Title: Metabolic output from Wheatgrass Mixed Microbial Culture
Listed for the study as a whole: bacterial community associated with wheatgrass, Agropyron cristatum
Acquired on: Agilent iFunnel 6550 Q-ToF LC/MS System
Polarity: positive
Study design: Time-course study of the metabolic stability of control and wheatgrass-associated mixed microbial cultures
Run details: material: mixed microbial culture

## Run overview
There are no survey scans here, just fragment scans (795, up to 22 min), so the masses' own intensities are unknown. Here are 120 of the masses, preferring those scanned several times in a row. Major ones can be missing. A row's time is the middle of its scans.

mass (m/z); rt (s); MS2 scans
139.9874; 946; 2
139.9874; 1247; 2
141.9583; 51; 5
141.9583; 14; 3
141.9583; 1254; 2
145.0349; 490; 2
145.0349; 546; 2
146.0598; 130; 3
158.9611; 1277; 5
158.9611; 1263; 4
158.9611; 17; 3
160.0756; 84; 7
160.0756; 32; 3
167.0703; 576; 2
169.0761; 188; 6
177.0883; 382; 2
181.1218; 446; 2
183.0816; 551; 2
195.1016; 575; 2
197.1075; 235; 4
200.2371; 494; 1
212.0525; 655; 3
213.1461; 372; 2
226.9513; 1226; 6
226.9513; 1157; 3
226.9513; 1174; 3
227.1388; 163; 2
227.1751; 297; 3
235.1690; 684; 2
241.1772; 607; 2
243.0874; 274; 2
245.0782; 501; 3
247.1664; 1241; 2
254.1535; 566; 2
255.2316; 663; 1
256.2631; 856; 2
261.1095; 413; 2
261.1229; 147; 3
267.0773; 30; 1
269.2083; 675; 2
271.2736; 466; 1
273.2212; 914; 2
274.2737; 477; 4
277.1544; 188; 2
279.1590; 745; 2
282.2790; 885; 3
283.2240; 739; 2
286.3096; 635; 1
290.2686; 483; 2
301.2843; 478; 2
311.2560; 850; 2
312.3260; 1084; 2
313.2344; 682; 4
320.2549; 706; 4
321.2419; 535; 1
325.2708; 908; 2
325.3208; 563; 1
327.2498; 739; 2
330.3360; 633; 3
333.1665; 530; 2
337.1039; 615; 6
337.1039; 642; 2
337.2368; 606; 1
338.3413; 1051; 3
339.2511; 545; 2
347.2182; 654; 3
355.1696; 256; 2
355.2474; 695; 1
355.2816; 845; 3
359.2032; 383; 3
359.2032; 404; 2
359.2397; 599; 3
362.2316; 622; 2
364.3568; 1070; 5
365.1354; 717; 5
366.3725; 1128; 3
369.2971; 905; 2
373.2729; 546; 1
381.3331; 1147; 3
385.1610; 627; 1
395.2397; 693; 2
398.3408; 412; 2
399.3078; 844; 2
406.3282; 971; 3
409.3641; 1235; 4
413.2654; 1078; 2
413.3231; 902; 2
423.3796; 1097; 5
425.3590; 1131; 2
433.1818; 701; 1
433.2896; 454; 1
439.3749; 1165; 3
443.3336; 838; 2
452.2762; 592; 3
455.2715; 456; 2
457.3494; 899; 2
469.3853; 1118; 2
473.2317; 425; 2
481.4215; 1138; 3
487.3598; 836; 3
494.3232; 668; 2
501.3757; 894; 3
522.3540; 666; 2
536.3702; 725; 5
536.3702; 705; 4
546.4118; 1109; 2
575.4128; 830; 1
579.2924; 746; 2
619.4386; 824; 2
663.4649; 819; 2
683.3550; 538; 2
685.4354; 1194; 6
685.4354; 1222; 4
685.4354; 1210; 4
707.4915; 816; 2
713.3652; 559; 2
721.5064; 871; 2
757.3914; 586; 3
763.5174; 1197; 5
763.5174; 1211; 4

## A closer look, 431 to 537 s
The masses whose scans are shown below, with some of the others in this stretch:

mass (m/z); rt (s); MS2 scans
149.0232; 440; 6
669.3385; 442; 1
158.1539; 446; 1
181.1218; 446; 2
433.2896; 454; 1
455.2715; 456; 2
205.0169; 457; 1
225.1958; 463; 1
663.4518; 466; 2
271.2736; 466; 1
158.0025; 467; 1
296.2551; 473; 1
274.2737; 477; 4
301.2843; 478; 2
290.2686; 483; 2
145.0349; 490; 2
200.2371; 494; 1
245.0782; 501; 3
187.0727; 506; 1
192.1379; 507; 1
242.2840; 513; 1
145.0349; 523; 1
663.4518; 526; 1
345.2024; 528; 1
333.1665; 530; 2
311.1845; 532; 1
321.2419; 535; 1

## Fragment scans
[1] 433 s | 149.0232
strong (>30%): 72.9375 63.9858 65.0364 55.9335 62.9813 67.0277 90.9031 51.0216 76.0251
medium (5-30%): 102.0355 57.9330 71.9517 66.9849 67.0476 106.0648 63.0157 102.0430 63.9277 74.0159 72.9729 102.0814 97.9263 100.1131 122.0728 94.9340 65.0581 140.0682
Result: Best ion formula, uncertain: C8H5O3+. Some main peaks are unassigned, so the spectrum may be mixed.

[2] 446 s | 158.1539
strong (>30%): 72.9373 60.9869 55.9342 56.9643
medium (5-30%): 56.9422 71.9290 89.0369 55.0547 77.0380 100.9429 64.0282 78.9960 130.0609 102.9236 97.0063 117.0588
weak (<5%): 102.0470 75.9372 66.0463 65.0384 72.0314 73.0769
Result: Best ion formula, uncertain: C9H20NO+. A better scan would help confirm this. Some main peaks are unassigned, so the spectrum may be mixed.

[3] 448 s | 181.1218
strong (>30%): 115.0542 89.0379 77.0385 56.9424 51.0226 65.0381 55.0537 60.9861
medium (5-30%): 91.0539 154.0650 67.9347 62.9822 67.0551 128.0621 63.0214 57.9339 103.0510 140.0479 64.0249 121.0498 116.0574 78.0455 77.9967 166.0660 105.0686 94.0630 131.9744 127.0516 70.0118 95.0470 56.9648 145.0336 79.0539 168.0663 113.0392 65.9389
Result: Ion C11H17O2+, likely [M+H]+ of C11H16O2; structure open.
Assigned peaks:
  m/z 115.0542 C9H7+
  m/z 91.0539 C7H7+
  m/z 89.0379 C7H5+
  m/z 79.0539 C6H7+
  m/z 77.0385 C6H5+
  m/z 65.0381 C5H5+
  m/z 55.0537 C4H7+
  m/z 51.0226 C4H3+
Chance of each structure for C11H16O2 [M+H]+:
  Dihydroactinidiolide, CC1(C)CCCC2(C)OC(=O)C=C12 (0.08)
  4-(4-methylpent-3-enyl)-2,3-dihydropyran-6-one, CC(C)=CCCC1=CC(=O)OCC1 (0.05)
  none of these (0.87)

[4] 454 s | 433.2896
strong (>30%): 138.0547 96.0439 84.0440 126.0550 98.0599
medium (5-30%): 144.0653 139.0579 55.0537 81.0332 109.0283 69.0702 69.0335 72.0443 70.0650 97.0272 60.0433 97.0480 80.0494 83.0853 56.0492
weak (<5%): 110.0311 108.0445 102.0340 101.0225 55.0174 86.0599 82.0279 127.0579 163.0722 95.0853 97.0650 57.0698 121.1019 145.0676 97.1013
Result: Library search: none. No formula scored well. By mass alone: 144.0653 C6H10NO3+, 138.0547 C7H8NO2+, 126.0550 C6H8NO2+, 109.0283 C6H5O2+, 98.0599 C5H8NO+, 84.0440 C4H6NO+, 83.0853 C6H11+, 80.0494 C5H6N+, 72.0443 C3H6NO+, 70.0650 C4H8N+, 69.0702 C5H9+, 69.0335 C4H5O+, 56.0492 C3H6N+, 55.0537 C4H7+. Often a marker: 84.0440 (glutamate or glutamine fragment); isomers are possible.

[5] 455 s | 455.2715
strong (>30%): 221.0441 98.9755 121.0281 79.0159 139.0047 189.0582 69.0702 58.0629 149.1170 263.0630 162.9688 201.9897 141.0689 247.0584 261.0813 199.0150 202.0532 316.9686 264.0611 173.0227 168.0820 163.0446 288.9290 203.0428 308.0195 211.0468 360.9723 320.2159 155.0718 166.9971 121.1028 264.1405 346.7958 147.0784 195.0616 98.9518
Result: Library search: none. No formula scored well. By mass alone: 149.1170 C7H17O3+, 141.0689 C11H9+, 69.0702 C5H9+.

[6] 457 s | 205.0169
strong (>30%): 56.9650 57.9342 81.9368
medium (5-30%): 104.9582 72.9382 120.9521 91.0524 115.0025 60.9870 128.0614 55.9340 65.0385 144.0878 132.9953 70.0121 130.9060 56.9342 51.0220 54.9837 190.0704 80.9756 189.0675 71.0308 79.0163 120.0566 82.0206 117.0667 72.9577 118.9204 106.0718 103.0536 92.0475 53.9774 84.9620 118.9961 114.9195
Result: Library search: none. No formula scored well. By mass alone: 115.0025 C4H3O4+, 65.0385 C5H5+.

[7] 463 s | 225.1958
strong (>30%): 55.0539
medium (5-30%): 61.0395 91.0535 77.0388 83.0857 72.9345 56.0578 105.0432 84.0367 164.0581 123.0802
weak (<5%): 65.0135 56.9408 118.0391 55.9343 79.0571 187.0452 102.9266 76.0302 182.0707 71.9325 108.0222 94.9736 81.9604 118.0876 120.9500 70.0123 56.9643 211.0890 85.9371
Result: Ion C13H25N2O+, likely [M+H]+ of C13H24N2O; structure open.
Assigned peaks:
  m/z 123.0802 C8H11O+
  m/z 91.0535 C7H7+
  m/z 83.0857 C6H11+
  m/z 77.0388 C6H5+
  m/z 65.0135 C3HN2+
  m/z 55.0539 C4H7+
Chance of each structure for C13H24N2O [M+H]+:
  Dicyclohexylurea, O=C(NC1CCCCC1)NC1CCCCC1 (0.30)
  none of these (0.70)

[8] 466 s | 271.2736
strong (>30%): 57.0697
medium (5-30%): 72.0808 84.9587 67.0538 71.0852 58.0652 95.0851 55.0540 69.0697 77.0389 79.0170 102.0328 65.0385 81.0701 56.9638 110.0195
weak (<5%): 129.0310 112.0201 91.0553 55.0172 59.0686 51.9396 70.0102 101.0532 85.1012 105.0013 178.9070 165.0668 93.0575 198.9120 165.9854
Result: Ion C16H35N2O+, likely [M+H]+ of C16H34N2O; structure open.
Assigned peaks:
  m/z 95.0851 C7H11+
  m/z 81.0701 C6H9+
  m/z 77.0389 C6H5+
  m/z 72.0808 C4H10N+
  m/z 71.0852 C5H11+
  m/z 69.0697 C5H9+
  m/z 67.0538 C5H7+
  m/z 65.0385 C5H5+
  m/z 58.0652 C3H8N+
  m/z 57.0697 C4H9+
  m/z 55.0540 C4H7+
  m/z 55.0172 C3H3O+

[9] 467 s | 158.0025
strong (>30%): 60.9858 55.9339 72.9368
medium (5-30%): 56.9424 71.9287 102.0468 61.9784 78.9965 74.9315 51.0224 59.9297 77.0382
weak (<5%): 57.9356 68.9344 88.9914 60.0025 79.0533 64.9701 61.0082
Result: Reads as inorganic or metal-containing ion.

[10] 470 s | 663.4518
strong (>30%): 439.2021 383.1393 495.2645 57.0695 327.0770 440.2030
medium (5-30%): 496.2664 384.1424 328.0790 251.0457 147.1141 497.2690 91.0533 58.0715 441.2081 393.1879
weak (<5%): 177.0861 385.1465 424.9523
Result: Likely Tris(2,4-di-tert-butylphenyl)phosphate, CC(C)(C)c1ccc(OP(=O)(Oc2ccc(C(C)(C)C)cc2C(C)(C)C)Oc2ccc(C(C)(C)C)cc2C(C)(C)C)c(C(C)(C)C)c1 or a close isomer (C42H63O4P, [M+H]+). Class: Organic phosphoric acids and derivatives.
Assigned peaks:
  m/z 495.2645 C30H40O4P+
  m/z 439.2021 C26H32O4P+
  m/z 383.1393 C22H24O4P+
  m/z 327.0770 C18H16O4P+
  m/z 251.0457 C12H12O4P+
  m/z 91.0533 C7H7+
  m/z 57.0695 C4H9+
Chance of each structure for C42H63O4P [M+H]+:
  Tris(2,4-di-tert-butylphenyl)phosphate, CC(C)(C)c1ccc(OP(=O)(Oc2ccc(C(C)(C)C)cc2C(C)(C)C)Oc2ccc(C(C)(C)C)cc2C(C)(C)C)c(C(C)(C)C)c1 (0.40)
  tris(3,5-ditert-butylphenyl) phosphate, CC(C)(C)c1cc(OP(=O)(Oc2cc(C(C)(C)C)cc(C(C)(C)C)c2)Oc2cc(C(C)(C)C)cc(C(C)(C)C)c2)cc(C(C)(C)C)c1 (0.03)
  none of these (0.57)

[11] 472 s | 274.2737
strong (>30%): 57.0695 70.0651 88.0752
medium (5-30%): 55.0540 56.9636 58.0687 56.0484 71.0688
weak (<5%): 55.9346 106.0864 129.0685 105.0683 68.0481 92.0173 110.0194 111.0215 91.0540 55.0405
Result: Ion formula C16H36NO2+; adduct and structure open.
Assigned peaks:
  m/z 57.0695 C4H9+
  m/z 55.0540 C4H7+

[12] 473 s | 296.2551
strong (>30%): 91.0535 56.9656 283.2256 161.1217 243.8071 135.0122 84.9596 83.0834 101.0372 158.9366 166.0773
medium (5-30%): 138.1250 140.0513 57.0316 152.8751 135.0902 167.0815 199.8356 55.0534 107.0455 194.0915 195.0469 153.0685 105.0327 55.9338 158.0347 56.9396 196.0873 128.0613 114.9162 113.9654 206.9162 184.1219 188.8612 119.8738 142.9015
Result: Best ion formula, uncertain: C16H35NNaO2+. This ion alone may not settle the call. Some main peaks are unassigned, so the spectrum may be mixed.

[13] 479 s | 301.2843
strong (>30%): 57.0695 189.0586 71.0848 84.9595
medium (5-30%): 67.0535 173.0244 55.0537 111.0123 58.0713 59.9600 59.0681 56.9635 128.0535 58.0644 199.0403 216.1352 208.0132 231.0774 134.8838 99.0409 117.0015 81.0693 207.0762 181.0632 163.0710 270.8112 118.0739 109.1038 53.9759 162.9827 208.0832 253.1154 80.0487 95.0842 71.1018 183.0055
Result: Best ion formula, uncertain: C17H37N2O2+. Some main peaks are unassigned, so the spectrum may be mixed.

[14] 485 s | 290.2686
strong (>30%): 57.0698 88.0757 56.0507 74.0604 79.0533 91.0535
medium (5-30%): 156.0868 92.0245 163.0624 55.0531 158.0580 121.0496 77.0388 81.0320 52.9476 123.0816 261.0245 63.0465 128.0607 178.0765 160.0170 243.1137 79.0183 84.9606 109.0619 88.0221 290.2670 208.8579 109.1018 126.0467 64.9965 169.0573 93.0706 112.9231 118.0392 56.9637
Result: Ion C16H36NO3+, likely [M+H]+ of C16H35NO3; structure open.

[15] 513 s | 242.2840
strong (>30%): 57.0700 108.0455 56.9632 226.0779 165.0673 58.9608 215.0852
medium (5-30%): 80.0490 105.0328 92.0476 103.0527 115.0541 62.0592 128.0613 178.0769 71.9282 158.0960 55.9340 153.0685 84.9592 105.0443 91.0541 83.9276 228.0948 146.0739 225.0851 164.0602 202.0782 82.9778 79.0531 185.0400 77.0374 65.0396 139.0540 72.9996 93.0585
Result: Ion formula C16H36N+; adduct and structure open. Some main peaks are unassigned, so the spectrum may be mixed.

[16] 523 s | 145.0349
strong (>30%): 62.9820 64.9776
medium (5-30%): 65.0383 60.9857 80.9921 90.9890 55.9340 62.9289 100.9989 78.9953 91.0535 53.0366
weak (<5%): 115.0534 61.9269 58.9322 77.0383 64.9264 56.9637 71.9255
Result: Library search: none. No formula scored well.

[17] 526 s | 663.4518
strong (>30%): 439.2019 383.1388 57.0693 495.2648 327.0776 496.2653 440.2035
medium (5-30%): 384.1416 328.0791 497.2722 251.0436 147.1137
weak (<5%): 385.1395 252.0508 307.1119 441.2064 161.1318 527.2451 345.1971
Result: Likely Tris(2,4-di-tert-butylphenyl)phosphate, CC(C)(C)c1ccc(OP(=O)(Oc2ccc(C(C)(C)C)cc2C(C)(C)C)Oc2ccc(C(C)(C)C)cc2C(C)(C)C)c(C(C)(C)C)c1 or a close isomer (C42H63O4P, [M+H]+). Class: Organic phosphoric acids and derivatives.
Assigned peaks:
  m/z 495.2648 C30H40O4P+
  m/z 439.2019 C26H32O4P+
  m/z 383.1388 C22H24O4P+
  m/z 327.0776 C18H16O4P+
  m/z 57.0693 C4H9+
Chance of each structure for C42H63O4P [M+H]+:
  Tris(2,4-di-tert-butylphenyl)phosphate, CC(C)(C)c1ccc(OP(=O)(Oc2ccc(C(C)(C)C)cc2C(C)(C)C)Oc2ccc(C(C)(C)C)cc2C(C)(C)C)c(C(C)(C)C)c1 (0.40)
  tris(3,5-ditert-butylphenyl) phosphate, CC(C)(C)c1cc(OP(=O)(Oc2cc(C(C)(C)C)cc(C(C)(C)C)c2)Oc2cc(C(C)(C)C)cc(C(C)(C)C)c2)cc(C(C)(C)C)c1 (0.03)
  none of these (0.57)

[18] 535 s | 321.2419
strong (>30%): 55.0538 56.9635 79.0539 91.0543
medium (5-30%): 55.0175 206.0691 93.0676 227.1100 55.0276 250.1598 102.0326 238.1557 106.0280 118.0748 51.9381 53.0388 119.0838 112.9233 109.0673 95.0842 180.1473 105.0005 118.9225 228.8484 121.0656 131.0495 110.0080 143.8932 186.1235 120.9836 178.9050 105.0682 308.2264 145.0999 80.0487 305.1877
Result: Ion C20H33O3+, likely [M+H]+ of C20H32O3; structure open. Some main peaks are unassigned, so the spectrum may be mixed.

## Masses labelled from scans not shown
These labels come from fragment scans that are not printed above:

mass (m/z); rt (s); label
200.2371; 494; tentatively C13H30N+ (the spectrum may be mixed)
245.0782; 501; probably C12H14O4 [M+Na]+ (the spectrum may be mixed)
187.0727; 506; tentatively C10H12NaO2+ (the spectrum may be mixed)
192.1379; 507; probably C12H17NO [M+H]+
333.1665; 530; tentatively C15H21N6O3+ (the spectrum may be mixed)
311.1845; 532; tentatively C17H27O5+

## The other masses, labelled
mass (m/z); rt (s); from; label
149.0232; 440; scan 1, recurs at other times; tentatively C8H5O3+ (the spectrum may be mixed) (perhaps background, or a peak's tail)
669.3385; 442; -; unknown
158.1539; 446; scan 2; tentatively C9H20NO+ (the spectrum may be mixed)
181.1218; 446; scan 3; probably C11H16O2 [M+H]+
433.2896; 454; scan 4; unknown
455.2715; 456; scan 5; unknown
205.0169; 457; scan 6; unknown
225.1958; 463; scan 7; probably C13H24N2O [M+H]+
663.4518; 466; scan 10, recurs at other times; likely Tris(2,4-di-tert-butylphenyl)phosphate or an isomer, C42H63O4P [M+H]+, usually a lab contaminant (perhaps background, or a peak's tail)
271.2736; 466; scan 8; probably C16H34N2O [M+H]+
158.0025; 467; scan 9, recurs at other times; probably an inorganic or metal-containing ion (perhaps background, or a peak's tail)
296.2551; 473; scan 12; tentatively C16H35NNaO2+ (the spectrum may be mixed)
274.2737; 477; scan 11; C16H36NO2+
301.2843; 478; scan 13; tentatively C17H37N2O2+ (the spectrum may be mixed)
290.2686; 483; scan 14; probably C16H35NO3 [M+H]+
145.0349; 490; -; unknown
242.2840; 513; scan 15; probably C16H36N+ (the spectrum may be mixed)
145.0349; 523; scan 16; unknown
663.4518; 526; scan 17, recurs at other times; likely Tris(2,4-di-tert-butylphenyl)phosphate or an isomer, C42H63O4P [M+H]+, usually a lab contaminant (perhaps background, or a peak's tail)
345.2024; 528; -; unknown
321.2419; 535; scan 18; probably C20H32O3 [M+H]+ (the spectrum may be mixed)